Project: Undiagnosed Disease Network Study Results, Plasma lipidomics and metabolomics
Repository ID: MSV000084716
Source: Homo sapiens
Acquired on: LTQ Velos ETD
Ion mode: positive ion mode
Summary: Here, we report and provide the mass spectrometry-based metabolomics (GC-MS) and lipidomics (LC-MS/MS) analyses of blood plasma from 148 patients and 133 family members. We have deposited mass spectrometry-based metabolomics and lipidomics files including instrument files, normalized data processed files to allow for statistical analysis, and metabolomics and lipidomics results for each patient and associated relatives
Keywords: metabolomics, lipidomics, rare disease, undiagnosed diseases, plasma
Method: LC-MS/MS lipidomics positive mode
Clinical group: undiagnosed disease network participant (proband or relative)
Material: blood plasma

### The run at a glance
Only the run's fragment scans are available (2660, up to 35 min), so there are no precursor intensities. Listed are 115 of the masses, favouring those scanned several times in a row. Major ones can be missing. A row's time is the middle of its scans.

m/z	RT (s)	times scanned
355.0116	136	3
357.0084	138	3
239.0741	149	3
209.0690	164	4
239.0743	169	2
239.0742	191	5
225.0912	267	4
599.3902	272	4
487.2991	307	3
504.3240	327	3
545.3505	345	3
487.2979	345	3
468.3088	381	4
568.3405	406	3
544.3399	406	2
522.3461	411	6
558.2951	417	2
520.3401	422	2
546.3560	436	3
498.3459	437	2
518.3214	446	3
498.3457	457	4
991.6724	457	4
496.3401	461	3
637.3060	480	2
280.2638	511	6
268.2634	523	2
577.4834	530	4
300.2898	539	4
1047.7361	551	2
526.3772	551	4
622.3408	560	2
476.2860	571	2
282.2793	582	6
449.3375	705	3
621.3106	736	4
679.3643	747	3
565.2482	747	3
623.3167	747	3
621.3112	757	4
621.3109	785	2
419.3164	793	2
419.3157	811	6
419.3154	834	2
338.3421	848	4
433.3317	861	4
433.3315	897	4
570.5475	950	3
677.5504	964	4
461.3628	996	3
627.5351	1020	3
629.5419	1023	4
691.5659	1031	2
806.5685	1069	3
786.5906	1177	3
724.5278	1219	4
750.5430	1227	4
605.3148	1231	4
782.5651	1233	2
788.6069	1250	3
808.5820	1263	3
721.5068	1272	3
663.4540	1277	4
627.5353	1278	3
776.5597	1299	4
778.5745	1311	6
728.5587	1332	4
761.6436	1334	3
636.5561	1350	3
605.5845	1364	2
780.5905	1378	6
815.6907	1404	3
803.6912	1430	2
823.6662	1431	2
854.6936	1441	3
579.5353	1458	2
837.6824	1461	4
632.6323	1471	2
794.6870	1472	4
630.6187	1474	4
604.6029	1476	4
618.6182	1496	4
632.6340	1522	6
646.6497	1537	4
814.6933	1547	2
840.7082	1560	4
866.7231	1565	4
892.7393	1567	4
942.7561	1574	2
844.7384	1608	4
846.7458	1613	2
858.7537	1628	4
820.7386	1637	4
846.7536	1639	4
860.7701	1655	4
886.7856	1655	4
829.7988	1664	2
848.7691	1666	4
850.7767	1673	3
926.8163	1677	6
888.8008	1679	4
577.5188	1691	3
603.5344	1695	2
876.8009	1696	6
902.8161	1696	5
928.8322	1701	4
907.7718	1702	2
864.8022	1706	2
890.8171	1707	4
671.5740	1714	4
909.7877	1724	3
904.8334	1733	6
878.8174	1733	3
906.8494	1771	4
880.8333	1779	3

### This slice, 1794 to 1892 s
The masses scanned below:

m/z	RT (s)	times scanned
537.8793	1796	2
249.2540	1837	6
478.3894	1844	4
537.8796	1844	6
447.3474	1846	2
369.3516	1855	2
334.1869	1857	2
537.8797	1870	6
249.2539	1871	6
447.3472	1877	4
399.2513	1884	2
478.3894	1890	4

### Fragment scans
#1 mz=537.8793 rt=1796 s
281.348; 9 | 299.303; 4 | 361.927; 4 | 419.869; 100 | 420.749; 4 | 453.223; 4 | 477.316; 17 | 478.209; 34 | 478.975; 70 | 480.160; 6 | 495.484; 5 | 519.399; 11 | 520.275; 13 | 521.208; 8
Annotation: Reads as inorganic or metal-containing ion. This scan alone may not settle the call.

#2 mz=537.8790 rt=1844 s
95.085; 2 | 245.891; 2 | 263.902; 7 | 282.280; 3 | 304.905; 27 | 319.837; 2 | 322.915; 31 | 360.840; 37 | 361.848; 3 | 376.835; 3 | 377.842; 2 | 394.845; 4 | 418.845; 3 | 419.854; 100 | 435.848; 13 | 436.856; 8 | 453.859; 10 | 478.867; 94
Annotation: Reads as inorganic or metal-containing ion.

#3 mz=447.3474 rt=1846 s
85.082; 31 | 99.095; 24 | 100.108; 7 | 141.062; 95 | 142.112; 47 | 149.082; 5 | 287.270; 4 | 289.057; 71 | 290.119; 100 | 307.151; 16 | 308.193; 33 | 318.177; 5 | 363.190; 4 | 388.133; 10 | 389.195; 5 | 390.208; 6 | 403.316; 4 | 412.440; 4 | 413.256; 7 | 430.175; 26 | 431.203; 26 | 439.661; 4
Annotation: Best ion formula, uncertain: C28H47O4+. This scan alone may not settle the call. Much of the strong signal is not assigned to this ion.

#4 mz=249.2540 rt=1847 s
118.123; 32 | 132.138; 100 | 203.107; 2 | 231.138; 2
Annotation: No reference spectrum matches. No confident formula. Fragments with one fitting formula: 132.138 C7H18NO+, 118.123 C6H16NO+.

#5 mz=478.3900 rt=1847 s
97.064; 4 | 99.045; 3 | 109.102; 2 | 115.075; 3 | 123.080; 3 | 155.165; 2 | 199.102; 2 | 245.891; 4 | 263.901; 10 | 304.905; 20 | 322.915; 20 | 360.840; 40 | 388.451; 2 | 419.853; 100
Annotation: Best ion formula, uncertain: C29H52NO4+. This scan alone may not settle the call. Much of the strong signal is not assigned to this ion.

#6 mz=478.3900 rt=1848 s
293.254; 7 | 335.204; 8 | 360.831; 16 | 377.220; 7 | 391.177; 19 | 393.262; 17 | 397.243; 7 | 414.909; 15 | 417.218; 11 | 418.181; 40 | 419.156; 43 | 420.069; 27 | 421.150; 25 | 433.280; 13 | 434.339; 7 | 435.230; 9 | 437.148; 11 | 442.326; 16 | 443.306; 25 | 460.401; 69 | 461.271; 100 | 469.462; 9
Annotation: Best ion formula, uncertain: C29H52NO4+. This scan alone may not settle the call.

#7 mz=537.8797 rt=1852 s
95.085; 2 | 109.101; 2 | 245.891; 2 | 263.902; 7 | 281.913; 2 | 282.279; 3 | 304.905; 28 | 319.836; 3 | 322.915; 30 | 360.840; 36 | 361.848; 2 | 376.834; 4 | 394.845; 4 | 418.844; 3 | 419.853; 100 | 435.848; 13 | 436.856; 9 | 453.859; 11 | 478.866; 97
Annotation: Reads as inorganic or metal-containing ion.

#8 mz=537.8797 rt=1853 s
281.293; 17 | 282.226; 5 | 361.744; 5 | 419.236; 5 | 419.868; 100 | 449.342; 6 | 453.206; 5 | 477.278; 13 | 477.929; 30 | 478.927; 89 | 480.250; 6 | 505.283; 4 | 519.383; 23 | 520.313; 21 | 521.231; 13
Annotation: Reads as inorganic or metal-containing ion. This scan alone may not settle the call.

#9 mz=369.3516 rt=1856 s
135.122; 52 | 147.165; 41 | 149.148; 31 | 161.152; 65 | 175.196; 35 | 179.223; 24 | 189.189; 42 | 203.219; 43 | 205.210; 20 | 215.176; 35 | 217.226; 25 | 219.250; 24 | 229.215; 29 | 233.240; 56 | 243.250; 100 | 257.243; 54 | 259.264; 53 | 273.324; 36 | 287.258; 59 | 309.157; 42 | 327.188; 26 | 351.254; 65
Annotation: Composition C27H45+; not identified further. This scan alone may not settle the call.

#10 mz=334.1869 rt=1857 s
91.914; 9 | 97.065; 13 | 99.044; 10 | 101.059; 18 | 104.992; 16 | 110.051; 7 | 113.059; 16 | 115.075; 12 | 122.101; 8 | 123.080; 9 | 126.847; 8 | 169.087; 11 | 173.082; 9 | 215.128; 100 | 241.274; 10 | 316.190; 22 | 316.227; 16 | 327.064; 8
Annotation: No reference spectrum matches. Tentative formulas, best first: C15H28NO7+ 0.16. Fragments with one fitting formula: 173.082 C9H9N4+, 115.075 C6H11O2+, 99.044 C5H7O2+, 97.065 C6H9O+.

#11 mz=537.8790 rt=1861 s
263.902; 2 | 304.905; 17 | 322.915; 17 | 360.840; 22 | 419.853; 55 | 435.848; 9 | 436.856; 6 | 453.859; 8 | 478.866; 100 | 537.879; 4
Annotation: Reads as inorganic or metal-containing ion.

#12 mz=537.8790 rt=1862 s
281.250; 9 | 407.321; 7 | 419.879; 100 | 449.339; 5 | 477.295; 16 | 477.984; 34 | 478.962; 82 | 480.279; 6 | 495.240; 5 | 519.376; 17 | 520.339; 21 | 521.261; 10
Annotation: Reads as inorganic or metal-containing ion. This scan alone may not settle the call.

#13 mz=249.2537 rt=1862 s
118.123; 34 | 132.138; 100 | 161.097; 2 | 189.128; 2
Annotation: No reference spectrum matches. No confident formula. Fragments with one fitting formula: 132.138 C7H18NO+, 118.123 C6H16NO+.

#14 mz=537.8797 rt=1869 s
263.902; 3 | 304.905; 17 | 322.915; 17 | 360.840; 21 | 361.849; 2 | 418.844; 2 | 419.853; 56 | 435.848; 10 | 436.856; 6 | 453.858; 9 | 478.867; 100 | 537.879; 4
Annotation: Reads as inorganic or metal-containing ion.

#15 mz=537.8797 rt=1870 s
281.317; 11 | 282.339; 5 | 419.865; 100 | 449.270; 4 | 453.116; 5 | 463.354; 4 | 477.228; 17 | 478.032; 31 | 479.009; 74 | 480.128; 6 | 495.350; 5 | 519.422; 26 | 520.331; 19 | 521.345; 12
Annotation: Reads as inorganic or metal-containing ion. This scan alone may not settle the call.

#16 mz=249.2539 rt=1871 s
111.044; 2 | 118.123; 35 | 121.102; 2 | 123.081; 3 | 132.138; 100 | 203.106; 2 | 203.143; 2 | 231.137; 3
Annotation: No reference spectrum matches. No confident formula. Fragments with one fitting formula: 132.138 C7H18NO+, 118.123 C6H16NO+.

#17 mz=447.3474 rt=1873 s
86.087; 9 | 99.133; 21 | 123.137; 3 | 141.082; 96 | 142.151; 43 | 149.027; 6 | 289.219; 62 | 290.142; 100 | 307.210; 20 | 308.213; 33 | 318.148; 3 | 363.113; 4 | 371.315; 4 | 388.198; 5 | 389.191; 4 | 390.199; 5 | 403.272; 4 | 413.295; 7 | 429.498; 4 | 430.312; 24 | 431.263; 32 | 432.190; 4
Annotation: Best ion formula, uncertain: C28H47O4+. This scan alone may not settle the call. Much of the strong signal is not assigned to this ion.

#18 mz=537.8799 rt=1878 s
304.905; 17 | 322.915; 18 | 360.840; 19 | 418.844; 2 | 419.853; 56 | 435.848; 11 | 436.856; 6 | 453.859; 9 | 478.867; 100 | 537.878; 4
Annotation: Reads as inorganic or metal-containing ion.

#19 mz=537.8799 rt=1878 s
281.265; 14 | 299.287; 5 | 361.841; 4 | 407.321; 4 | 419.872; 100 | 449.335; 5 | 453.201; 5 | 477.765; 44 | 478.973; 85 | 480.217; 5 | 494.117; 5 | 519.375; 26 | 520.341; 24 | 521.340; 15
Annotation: Reads as inorganic or metal-containing ion.

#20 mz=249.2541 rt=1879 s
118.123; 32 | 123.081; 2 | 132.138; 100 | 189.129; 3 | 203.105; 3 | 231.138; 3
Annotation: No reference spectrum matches. No confident formula. Fragments with one fitting formula: 132.138 C7H18NO+, 118.123 C6H16NO+.

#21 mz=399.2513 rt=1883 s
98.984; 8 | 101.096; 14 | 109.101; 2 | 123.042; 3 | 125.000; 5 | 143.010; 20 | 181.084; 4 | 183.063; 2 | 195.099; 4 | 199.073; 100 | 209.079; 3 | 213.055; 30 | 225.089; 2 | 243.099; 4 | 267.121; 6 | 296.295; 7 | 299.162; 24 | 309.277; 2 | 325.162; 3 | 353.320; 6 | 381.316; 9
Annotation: [M+H]+ of C18H39O7P, probably Tri(butoxyethyl)phosphate, CCCCOCCOP(=O)(OCCOCCCC)OCCOCCCC. Likely class: Organic phosphoric acids and derivatives.
Peak assignments: 98.984: H4O4P+; 101.096: C6H13O+; 125.000: C2H6O4P+; 143.010: C2H8O5P+; 199.073: C6H16O5P+; 299.162: C12H28O6P+
Candidates for C18H39O7P [M+H]+, with the chance of each: Tri(butoxyethyl)phosphate, CCCCOCCOP(=O)(OCCOCCCC)OCCOCCCC: 0.89; something else: 0.11

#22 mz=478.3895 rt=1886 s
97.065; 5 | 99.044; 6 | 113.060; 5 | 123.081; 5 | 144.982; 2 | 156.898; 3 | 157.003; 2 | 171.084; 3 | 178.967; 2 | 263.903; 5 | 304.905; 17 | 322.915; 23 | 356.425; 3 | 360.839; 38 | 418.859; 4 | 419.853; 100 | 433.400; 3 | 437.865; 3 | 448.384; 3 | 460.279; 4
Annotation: Best ion formula, uncertain: C29H52NO4+. This scan alone may not settle the call. Much of the strong signal is not assigned to this ion.

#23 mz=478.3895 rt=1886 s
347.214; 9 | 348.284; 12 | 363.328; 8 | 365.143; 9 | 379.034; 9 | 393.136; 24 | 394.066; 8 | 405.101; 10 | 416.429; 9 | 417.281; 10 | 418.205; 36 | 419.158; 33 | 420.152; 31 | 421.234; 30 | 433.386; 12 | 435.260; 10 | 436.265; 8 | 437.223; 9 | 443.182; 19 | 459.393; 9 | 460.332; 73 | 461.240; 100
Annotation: Best ion formula, uncertain: C29H52NO4+.

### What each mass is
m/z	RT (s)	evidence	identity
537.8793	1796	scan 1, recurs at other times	probably an inorganic or metal-containing ion (perhaps background, or a peak's tail)
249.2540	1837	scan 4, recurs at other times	unknown (perhaps background, or a peak's tail)
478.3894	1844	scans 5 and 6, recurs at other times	tentatively C29H52NO4+ (the spectrum may be mixed) (perhaps background, or a peak's tail)
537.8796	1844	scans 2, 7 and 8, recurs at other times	probably an inorganic or metal-containing ion (perhaps background, or a peak's tail)
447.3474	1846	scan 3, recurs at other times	tentatively C28H47O4+ (the spectrum may be mixed) (perhaps background, or a peak's tail)
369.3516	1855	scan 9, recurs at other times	probably C27H45+ (perhaps background, or a peak's tail)
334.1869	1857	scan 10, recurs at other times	unknown (perhaps background, or a peak's tail)
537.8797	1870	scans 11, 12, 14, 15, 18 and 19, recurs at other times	probably an inorganic or metal-containing ion (perhaps background, or a peak's tail)
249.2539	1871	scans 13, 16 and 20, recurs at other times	unknown (perhaps background, or a peak's tail)
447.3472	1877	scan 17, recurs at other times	tentatively C28H47O4+ (the spectrum may be mixed) (perhaps background, or a peak's tail)
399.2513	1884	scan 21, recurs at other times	likely Tri(butoxyethyl)phosphate, C18H39O7P [M+H]+, usually a lab contaminant (perhaps background, or a peak's tail)
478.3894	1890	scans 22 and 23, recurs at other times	tentatively C29H52NO4+ (the spectrum may be mixed) (perhaps background, or a peak's tail)